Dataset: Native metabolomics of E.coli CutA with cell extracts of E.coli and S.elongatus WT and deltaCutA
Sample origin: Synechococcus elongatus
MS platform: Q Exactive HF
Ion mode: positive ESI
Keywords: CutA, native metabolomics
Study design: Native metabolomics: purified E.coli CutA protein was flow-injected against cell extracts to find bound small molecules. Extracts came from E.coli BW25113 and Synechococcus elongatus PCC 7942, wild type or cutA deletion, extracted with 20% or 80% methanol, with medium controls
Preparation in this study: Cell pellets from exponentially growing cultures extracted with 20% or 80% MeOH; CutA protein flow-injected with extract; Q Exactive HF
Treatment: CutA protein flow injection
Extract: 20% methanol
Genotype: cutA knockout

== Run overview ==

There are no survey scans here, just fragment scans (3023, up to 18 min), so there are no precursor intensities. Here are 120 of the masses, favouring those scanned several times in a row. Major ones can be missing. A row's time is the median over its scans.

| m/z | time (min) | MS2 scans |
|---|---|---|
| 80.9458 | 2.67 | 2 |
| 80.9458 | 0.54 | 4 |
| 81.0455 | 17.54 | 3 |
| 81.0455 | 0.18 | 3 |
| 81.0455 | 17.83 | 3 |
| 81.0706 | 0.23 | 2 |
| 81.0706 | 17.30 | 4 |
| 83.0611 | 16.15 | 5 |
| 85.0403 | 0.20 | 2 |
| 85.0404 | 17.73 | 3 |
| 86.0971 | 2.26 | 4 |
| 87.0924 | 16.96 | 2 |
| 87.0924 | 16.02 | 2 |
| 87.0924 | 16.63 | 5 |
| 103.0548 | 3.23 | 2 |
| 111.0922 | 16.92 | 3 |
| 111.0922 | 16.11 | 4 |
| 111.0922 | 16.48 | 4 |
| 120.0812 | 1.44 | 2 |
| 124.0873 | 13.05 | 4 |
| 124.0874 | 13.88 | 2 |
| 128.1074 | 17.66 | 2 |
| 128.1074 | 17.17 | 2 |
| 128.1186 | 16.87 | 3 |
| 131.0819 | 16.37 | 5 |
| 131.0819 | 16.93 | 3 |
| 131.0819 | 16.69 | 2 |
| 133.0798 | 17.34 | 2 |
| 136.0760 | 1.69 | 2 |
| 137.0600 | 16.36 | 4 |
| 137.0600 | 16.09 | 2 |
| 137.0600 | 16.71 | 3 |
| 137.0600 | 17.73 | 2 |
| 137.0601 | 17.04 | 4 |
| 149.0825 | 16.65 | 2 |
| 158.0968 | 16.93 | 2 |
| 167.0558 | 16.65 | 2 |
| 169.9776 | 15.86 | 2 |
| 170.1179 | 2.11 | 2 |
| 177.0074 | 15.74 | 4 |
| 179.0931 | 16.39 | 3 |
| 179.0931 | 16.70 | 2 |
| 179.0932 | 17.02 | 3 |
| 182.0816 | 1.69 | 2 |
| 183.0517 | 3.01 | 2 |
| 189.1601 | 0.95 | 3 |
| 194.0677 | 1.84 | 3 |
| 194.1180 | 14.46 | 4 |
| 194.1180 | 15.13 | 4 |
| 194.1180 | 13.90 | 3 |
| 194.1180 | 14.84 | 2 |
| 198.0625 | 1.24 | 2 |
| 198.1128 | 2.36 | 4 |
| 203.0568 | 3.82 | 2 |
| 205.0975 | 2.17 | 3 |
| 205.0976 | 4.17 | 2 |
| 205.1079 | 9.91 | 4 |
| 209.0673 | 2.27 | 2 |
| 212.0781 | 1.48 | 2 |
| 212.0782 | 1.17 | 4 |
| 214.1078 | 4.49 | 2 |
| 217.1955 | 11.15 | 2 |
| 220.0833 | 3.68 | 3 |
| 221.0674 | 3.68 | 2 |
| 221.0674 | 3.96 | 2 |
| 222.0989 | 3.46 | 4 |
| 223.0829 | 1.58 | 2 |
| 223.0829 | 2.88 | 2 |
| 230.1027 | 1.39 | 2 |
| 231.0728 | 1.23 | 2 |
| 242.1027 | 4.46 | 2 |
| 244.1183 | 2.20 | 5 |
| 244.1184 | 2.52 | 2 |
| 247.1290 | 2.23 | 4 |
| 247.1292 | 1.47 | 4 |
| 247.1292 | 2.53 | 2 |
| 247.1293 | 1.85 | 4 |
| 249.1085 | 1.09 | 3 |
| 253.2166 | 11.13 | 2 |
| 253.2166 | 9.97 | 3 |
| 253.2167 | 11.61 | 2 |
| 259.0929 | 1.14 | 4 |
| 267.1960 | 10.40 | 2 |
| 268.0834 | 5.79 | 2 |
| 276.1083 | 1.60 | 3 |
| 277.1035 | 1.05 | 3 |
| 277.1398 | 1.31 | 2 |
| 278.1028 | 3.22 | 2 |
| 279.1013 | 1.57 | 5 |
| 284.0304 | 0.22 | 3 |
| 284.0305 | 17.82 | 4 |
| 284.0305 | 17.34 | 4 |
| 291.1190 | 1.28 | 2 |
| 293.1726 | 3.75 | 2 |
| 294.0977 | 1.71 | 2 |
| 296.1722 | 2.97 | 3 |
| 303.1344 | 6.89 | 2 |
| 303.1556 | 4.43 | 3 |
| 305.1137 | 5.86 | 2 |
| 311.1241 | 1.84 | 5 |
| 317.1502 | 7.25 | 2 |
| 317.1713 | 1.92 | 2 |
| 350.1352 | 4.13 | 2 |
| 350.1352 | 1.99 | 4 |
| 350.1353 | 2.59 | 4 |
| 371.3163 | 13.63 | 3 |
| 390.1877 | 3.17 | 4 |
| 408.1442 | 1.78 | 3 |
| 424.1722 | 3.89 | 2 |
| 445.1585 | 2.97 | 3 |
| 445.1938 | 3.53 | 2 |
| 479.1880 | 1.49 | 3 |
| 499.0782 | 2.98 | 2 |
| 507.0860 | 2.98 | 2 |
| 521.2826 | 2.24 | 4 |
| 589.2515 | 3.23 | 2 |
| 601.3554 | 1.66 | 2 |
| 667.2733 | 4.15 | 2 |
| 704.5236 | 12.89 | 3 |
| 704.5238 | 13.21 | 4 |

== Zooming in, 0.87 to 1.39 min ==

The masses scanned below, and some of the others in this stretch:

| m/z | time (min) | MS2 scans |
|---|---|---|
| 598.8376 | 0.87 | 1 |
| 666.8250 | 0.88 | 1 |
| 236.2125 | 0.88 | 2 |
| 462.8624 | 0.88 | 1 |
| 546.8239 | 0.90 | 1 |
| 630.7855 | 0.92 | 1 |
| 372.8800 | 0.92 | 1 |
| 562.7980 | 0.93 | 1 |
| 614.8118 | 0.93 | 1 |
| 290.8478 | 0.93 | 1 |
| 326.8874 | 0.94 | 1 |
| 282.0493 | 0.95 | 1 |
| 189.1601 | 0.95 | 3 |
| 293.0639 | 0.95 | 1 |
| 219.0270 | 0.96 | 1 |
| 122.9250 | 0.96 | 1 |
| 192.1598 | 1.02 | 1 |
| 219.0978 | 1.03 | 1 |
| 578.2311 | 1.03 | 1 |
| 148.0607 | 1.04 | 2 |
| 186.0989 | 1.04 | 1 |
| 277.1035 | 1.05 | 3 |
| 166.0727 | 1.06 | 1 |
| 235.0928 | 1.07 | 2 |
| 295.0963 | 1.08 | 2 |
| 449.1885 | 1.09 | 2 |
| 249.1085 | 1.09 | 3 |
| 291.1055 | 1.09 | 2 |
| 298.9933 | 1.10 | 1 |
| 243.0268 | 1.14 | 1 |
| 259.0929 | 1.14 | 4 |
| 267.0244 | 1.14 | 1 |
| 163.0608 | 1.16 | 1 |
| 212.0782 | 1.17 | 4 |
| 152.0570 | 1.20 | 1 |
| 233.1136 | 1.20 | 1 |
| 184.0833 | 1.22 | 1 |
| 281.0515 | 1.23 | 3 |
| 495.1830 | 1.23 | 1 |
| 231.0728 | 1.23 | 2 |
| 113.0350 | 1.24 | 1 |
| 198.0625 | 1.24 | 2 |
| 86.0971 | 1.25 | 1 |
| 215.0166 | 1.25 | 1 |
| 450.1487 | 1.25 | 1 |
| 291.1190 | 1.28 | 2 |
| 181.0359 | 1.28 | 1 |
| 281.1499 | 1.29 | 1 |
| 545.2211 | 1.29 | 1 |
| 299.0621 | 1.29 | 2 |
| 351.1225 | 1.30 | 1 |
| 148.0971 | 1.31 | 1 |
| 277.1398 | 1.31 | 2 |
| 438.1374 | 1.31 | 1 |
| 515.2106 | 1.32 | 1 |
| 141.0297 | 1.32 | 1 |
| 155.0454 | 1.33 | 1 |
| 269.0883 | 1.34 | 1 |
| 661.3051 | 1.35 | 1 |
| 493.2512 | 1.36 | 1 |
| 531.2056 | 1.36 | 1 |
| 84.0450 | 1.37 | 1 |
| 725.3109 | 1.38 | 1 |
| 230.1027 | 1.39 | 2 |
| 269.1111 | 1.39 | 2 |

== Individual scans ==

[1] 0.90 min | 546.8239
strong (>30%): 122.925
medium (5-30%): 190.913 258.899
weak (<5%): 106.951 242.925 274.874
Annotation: Likely inorganic or metal-containing ion.

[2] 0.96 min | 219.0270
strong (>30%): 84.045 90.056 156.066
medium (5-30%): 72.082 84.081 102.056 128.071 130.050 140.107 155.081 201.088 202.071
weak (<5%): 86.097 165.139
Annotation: Best ion formula, uncertain: C4H12O8P+. This ion alone may not settle the call. Some main peaks are unassigned, so the spectrum may be mixed.

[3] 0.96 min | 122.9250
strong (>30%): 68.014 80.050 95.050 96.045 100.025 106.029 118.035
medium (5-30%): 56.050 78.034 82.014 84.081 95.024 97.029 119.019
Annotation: No confident match or formula.

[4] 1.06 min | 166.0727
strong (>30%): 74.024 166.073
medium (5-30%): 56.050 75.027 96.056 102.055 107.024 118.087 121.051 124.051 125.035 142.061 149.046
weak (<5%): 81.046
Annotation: Losses from the precursor: NH3 to 149.046, CH3NO to 121.051. Assigned ions: 149.046 C6H5N4O+, 121.051 C5H5N4+. C6H8N5O+; most likely C6H7N5O as [M+H]+. No structure assigned.
Candidates for C6H7N5O [M+H]+, with the chance of each:
  2-amino-7,8-dihydro-3H-pteridin-4-one, Nc1nc2c(c(=O)[nH]1)N=CCN2 0.08
  Nc1nc(=O)c2[nH]cc(N)c2[nH]1 (in silico) 0.05
  1,6-diamino-5H-imidazo[4,5-c]pyridin-4-one, Nc1cc2c(ncn2N)c(=O)[nH]1 0.04
  not listed 0.83

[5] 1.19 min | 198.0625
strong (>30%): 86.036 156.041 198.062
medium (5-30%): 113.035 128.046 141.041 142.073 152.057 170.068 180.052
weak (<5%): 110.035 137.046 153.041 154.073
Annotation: The ion is C6H8N5O3+.
Candidates for C6H7N5O3 [M+H]+, with the chance of each:
  CN1C(=O)NC2=NNC=NC2(O)C1=O 0.21
  Nc1nc2c(c(=O)[nH]1)NC(=O)C(O)N2 (in silico) 0.07
  2-amino-4-hydroxy-9-methyl-1H-purine-6,8-dione, CN1C(=O)N=C2C(=O)NC(N)=NC21O 0.04
  not listed 0.68

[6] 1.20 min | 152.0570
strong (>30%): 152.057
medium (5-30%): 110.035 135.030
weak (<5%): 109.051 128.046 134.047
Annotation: Neutral formula C5H5N5O ([M+H]+); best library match guanine, SMILES Nc1nc(=O)c2[nH]cnc2[nH]1. (Organoheterocyclic compounds / Imidazopyrimidines)

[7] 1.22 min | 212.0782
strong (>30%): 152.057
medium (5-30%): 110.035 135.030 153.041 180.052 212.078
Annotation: C7H10N5O3+; most likely C7H9N5O3 as [M+H]+. No structure assigned.

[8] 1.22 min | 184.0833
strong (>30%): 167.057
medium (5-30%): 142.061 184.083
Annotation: C6H10N5O2+; most likely C6H9N5O2 as [M+H]+. No structure assigned.

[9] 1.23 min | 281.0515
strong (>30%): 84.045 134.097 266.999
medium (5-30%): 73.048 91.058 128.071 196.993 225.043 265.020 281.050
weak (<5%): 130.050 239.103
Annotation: Likely metal adduct ion.

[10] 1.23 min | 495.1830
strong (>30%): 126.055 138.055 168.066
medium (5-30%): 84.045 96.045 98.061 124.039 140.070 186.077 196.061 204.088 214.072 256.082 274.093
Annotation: The ion is C19H31N2O13+.

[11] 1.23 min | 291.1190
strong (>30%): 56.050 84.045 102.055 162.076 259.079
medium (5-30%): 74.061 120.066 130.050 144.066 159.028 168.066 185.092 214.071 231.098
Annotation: Peaks explained: 162.076 C6H12NO4+, 102.055 C4H8NO2+, 84.045 C4H6NO+. C11H19N2O7+; most likely C11H18N2O7 as [M+H]+. No structure assigned. Likely class: Carboxylic acids and derivatives.
Candidates for C11H18N2O7 [M+H]+, with the chance of each:
  CC(=O)OCCC(NC(=O)CCC(N)C(=O)O)C(=O)O (in silico) 0.12
  not listed 0.88

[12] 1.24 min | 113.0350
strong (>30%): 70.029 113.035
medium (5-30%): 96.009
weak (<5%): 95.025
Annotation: Losses from the precursor: NH3 to 96.009, HNCO to 70.029. Likely Uracil, O=c1cc[nH]c(=O)[nH]1 or a close isomer (C4H4N2O2, [M+H]+).
Candidates for C4H4N2O2 [M+H]+, with the chance of each:
  Uracil, O=c1cc[nH]c(=O)[nH]1 0.40
  not listed 0.60

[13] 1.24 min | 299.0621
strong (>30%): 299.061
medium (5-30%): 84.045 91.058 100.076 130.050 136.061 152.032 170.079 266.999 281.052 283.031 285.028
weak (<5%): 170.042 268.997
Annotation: Losses from the precursor: H2O to 281.052. Low-mass fragments fit 84.045 C4H6NO+. Commonly read as 84.045 (glutamate or glutamine fragment), though other structures fit.

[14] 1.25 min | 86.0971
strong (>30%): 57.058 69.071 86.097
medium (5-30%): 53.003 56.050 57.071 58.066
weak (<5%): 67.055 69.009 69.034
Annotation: Losses from the precursor: NH3 to 69.071, C2H4 to 58.066.

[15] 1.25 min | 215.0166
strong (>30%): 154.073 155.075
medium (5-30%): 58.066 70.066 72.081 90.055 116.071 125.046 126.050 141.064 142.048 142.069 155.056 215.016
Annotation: Unassigned.

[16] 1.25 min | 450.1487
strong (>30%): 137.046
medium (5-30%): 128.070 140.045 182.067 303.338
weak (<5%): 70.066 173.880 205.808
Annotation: Low-mass fragments fit 140.045 C5H6N3O2+, 137.046 C5H5N4O+.

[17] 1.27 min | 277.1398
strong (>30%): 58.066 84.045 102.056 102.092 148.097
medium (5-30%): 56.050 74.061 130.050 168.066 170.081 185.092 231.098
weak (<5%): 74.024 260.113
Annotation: Level 3: related to the [M+H]+ ion of gamma-Glutamylleucine, CC(C)CC(NC(=O)CCC(N)C(=O)O)C(=O)O, with +O (+15.9949 Da). So [M+H]+ of C11H20N2O6. Treat the relationship as a lead only.

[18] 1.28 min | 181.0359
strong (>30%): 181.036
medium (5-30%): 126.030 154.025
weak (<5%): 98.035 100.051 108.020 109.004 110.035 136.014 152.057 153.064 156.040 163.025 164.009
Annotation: C6H5N4O3+; most likely C6H4N4O3 as [M+H]+. No structure assigned.
Candidates for C6H4N4O3 [M+H]+, with the chance of each:
  6,7-dihydroxy-3H-pteridin-4-one, O=c1[nH]cnc2nc(O)c(O)nc12 0.11
  Violapterin, Oc1cnc2c(O)nc(O)nc2n1 0.07
  2-amino-3H-pyrrolo[3,4-d]pyrimidine-4,5,7-trione, Nc1nc2c(c(=O)[nH]1)C(=O)NC2=O 0.06
  O=c1cnc2[nH]c(=O)[nH]c(=O)c2[nH]1 0.05
  4-amino-1H-pyrrolo[3,4-d]pyrimidine-2,5,7-trione, Nc1nc(=O)[nH]c2c1C(=O)NC2=O 0.03
  not listed 0.68

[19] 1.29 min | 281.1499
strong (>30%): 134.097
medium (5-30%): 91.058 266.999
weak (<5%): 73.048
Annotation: C14H21N2O4+; most likely C14H20N2O4 as [M+H]+. No structure assigned.
Candidates for C14H20N2O4 [M+H]+, with the chance of each:
  CNC(Cc1ccccc1)C(=O)NC(C(=O)O)C(C)O 0.14
  2-[[4-(dimethylamino)phenyl]methylamino]pentanedioic acid, CN(C)c1ccc(CNC(CCC(=O)O)C(=O)O)cc1 0.07
  not listed 0.79

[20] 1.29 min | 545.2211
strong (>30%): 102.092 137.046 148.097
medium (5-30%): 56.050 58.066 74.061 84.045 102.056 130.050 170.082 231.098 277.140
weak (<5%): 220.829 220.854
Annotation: Low-mass fragments fit 170.082 C8H12NO3+, 148.097 C6H14NO3+, 137.046 C5H5N4O+, 102.092 C5H12NO+, 102.056 C4H8NO2+. Formula candidates: C21H33N6O11+ 0.15.

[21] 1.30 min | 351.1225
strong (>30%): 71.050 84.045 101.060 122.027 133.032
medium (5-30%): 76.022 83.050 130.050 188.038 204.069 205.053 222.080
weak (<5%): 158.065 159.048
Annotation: Peaks explained: 222.080 C8H16NO4S+, 133.032 C5H9O2S+, 122.027 C3H8NO2S+, 101.060 C5H9O2+, 84.045 C4H6NO+, 71.050 C4H7O+. C13H23N2O7S+; most likely C13H22N2O7S as [M+H]+. No structure assigned. Likely class: Carboxylic acids and derivatives.

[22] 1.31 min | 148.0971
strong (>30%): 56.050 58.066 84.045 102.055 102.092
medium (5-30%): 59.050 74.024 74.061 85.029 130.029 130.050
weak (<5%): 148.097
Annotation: The ion is C6H14NO3+. Likely class: Carboxylic acids and derivatives.

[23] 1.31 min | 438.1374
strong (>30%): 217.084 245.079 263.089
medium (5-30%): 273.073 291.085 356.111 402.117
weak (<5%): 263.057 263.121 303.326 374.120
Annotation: Formula candidates: C16H28N3O7S2+ 0.28.

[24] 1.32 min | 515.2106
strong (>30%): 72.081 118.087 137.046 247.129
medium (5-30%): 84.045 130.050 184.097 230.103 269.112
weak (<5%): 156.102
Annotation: Low-mass fragments fit 137.046 C5H5N4O+, 130.050 C5H8NO3+, 118.087 C5H12NO2+, 84.045 C4H6NO+. Commonly read as 84.045 (glutamate or glutamine fragment), though other structures fit.

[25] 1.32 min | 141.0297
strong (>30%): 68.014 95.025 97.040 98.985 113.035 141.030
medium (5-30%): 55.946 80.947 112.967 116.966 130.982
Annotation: Peaks explained: 113.035 C4H5N2O2+, 97.040 C4H5N2O+, 95.025 C4H3N2O+. C5H5N2O3+; most likely C5H4N2O3 as [M+H]+. No structure assigned.
Candidates for C5H4N2O3 [M+H]+, with the chance of each:
  6-oxo-1H-pyrimidine-4-carboxylic acid, O=C(O)c1cc(=O)[nH]cn1 0.09
  5-hydroxypyrazine-2-carboxylic acid, O=C(O)c1c[nH]c(=O)cn1 0.07
  3-oxo-2H-pyrazine-2-carboxylic acid, O=C(O)C1N=CC=NC1=O 0.06
  4-oxo-5H-pyrimidine-2-carboxylic acid, O=C1CC=NC(C(=O)O)=N1 0.05
  4-oxo-5H-pyrimidine-5-carboxylic acid, O=C(O)C1C=NC=NC1=O 0.04
  not listed 0.69

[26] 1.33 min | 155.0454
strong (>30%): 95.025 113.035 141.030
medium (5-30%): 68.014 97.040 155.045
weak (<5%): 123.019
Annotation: C6H7N2O3+; most likely C6H6N2O3 as [M+H]+. No structure assigned.
Candidates for C6H6N2O3 [M+H]+, with the chance of each:
  methyl 2-oxo-1H-pyrazine-3-carboxylate, COC(=O)c1ncc[nH]c1=O 0.47
  methyl 5-hydroxypyrimidine-2-carboxylate, COC(=O)c1ncc(O)cn1 0.03
  not listed 0.50

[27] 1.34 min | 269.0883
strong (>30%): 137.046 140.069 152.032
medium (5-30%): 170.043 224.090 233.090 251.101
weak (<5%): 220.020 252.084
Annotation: Losses from the precursor: C5H8O4 to 137.046. The ion is C10H13N4O5+. A better scan would help confirm this.

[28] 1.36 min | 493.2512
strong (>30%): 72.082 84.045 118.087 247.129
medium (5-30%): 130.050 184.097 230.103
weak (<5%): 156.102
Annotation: Fragments: 247.129 C10H19N2O5+, 118.087 C5H12NO2+, 84.045 C4H6NO+, 72.082 C4H10N+. The ion is C20H37N4O10+.

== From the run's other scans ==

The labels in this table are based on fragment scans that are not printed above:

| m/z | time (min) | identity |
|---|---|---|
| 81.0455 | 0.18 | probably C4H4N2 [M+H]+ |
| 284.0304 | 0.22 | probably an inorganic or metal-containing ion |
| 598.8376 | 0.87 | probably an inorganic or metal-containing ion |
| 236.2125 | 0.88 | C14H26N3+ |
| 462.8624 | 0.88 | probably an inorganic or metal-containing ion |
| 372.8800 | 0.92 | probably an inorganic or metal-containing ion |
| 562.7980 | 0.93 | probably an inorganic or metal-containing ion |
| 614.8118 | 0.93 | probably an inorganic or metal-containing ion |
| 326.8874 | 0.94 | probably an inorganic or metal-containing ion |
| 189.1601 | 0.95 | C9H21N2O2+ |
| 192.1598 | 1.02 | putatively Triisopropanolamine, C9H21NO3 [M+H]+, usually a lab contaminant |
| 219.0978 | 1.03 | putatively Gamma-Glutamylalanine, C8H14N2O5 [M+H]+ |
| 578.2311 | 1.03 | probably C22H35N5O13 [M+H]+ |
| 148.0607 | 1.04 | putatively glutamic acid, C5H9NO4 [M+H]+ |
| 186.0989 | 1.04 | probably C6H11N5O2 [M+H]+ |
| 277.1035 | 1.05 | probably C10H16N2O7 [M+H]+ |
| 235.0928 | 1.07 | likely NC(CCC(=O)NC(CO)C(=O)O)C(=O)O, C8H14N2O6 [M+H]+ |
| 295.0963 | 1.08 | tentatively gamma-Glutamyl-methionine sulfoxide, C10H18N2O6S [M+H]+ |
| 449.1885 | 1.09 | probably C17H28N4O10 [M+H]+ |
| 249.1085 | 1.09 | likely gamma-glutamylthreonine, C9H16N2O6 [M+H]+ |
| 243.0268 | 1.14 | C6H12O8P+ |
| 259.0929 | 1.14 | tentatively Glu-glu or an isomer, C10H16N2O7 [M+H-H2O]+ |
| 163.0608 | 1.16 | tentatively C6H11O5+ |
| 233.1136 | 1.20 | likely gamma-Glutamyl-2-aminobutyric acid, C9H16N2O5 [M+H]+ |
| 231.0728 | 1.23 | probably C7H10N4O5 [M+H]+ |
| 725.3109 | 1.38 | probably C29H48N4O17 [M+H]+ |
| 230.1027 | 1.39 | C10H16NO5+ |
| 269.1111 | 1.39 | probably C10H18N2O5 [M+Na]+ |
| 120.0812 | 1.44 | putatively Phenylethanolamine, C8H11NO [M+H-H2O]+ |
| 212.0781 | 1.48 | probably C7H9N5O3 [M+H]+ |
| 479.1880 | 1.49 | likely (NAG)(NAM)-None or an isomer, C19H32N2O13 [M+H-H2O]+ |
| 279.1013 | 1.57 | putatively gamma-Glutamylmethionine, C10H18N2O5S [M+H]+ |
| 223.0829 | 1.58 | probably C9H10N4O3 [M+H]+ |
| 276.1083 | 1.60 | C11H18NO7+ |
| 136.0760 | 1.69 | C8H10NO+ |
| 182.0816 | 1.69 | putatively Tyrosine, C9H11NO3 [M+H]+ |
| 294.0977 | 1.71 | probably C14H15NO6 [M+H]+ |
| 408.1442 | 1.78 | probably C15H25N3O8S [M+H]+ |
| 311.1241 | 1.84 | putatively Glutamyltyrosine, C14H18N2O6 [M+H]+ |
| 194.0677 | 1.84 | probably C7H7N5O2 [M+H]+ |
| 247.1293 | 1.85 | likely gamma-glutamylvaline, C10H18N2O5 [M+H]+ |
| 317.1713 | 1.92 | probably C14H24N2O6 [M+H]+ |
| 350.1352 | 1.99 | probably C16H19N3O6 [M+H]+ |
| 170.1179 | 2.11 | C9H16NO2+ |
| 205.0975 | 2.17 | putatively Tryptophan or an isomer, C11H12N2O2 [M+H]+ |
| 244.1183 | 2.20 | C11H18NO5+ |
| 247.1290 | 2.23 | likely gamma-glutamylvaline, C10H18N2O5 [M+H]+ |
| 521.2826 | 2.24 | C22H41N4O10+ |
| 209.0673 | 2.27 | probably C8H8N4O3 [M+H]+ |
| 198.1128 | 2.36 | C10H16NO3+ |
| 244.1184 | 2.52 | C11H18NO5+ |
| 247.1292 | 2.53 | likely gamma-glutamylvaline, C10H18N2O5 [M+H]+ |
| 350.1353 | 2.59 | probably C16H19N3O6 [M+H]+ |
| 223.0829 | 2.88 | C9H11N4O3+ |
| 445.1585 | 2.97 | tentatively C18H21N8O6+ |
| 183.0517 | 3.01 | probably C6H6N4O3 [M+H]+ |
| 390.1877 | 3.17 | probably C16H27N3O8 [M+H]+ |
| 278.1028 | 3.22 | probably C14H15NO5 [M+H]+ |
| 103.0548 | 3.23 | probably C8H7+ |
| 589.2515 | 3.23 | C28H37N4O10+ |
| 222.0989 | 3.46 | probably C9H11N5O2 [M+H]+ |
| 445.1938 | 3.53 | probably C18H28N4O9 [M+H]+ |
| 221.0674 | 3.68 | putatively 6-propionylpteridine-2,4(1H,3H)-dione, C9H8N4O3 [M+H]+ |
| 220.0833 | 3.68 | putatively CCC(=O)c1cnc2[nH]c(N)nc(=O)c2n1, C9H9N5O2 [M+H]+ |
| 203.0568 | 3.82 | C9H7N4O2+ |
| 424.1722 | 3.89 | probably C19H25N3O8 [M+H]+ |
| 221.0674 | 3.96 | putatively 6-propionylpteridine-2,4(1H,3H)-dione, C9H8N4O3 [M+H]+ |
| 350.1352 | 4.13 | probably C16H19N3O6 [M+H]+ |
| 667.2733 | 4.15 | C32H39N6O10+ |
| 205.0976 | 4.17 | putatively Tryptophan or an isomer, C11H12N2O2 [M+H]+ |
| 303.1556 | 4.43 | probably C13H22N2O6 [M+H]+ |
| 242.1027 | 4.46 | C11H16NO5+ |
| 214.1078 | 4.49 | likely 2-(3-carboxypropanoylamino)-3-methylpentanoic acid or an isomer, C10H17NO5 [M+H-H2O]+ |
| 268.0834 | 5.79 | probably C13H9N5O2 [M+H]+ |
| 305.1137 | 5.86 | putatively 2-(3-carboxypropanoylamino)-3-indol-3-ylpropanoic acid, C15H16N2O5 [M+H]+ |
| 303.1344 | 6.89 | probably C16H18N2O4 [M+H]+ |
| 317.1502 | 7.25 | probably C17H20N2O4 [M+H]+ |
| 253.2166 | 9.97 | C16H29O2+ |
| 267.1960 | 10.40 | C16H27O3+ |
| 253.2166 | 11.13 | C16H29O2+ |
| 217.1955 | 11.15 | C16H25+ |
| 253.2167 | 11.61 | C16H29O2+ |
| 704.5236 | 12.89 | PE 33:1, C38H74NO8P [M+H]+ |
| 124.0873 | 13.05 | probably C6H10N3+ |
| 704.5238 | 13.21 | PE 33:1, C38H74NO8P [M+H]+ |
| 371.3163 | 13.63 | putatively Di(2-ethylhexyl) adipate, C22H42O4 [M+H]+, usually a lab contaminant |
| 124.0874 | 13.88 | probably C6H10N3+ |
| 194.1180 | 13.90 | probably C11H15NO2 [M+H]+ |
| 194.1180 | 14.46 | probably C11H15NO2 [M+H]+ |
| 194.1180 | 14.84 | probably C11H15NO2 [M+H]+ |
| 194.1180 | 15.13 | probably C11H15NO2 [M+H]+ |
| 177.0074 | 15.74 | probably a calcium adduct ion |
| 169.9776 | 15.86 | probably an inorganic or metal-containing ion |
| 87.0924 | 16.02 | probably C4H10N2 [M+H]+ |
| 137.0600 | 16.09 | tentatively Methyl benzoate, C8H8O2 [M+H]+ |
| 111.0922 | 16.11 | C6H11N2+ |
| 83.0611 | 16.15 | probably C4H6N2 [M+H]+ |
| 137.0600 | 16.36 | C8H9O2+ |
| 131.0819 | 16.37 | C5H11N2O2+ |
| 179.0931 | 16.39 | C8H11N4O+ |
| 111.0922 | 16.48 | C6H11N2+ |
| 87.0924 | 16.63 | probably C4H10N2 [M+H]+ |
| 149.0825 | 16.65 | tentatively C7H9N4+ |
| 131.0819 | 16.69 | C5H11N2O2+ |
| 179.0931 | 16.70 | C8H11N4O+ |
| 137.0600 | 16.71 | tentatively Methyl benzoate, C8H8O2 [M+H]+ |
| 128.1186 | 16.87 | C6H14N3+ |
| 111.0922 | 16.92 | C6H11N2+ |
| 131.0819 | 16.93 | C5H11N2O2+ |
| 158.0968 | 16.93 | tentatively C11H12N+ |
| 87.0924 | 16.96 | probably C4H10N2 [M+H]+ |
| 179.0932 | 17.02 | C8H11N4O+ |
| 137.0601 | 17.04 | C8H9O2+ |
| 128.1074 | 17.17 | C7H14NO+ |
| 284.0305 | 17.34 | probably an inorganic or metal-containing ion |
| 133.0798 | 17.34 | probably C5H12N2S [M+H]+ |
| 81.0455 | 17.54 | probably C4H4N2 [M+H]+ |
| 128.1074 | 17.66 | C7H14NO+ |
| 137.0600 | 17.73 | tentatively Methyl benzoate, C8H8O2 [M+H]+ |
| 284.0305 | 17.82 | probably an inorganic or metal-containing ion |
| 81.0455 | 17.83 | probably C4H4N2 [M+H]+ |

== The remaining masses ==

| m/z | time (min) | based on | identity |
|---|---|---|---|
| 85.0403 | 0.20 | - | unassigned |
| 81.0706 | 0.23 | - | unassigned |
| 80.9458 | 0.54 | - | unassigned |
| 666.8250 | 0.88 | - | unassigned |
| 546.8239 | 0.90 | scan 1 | probably an inorganic or metal-containing ion |
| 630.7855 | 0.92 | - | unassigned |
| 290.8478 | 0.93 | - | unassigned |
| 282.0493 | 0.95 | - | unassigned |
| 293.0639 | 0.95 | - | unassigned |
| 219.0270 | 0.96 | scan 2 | tentatively C4H12O8P+ (the spectrum may be mixed) |
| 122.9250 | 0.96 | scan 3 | unassigned |
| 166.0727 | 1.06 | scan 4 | probably C6H7N5O [M+H]+ |
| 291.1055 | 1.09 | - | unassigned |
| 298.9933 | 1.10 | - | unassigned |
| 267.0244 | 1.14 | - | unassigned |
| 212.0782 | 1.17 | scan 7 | probably C7H9N5O3 [M+H]+ |
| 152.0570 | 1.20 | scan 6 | putatively guanine, C5H5N5O [M+H]+ |
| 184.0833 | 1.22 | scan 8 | probably C6H9N5O2 [M+H]+ |
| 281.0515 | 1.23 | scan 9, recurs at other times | probably a metal adduct ion (perhaps background, or a peak's tail) |
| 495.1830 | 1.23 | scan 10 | C19H31N2O13+ |
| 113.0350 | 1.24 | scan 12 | likely Uracil or an isomer, C4H4N2O2 [M+H]+ |
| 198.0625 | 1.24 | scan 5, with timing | probably [M+NH4]+ of the molecule that gives 181.0359 (C6H4N4O3) |
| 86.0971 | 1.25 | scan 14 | unassigned |
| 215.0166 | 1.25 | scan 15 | unassigned |
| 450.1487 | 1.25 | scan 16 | unassigned |
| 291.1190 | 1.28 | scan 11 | probably C11H18N2O7 [M+H]+ |
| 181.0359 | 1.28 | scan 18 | probably C6H4N4O3 [M+H]+ |
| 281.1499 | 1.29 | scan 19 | probably C14H20N2O4 [M+H]+ |
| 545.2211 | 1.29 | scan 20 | unassigned |
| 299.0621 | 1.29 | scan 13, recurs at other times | unassigned (perhaps background, or a peak's tail) |
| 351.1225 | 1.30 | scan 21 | probably C13H22N2O7S [M+H]+ |
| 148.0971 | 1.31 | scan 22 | C6H14NO3+ |
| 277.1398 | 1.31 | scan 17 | probably C11H20N2O6 [M+H]+ |
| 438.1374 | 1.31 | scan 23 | unassigned |
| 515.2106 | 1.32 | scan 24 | unassigned |
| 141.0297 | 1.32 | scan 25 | probably C5H4N2O3 [M+H]+ |
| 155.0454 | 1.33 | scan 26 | probably C6H6N2O3 [M+H]+ |
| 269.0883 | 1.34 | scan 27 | probably C10H13N4O5+ |
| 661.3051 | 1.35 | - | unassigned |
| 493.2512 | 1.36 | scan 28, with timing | probably [2M+H]+ of the molecule that gives 269.1111 (C10H18N2O5) |
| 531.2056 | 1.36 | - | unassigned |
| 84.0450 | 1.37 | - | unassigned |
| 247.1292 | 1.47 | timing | probably [M+H]+ of the molecule that gives 269.1111 (C10H18N2O5) |
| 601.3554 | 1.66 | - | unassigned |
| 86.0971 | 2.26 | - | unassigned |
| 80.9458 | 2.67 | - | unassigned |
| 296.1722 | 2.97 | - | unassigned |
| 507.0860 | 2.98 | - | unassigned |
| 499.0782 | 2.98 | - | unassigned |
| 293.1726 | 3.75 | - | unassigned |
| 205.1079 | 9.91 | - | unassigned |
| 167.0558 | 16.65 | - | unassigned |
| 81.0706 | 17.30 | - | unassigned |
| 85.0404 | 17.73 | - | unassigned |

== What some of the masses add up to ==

- At 1.28 min, 2 masses probably come from one molecule, C6H4N4O3: 181.0359 [M+H]+ and 198.0625 [M+NH4]+.
- At 1.39 min, 3 masses probably come from one molecule, C10H18N2O5: 269.1111 [M+Na]+, 247.1292 [M+H]+ and 493.2512 [2M+H]+.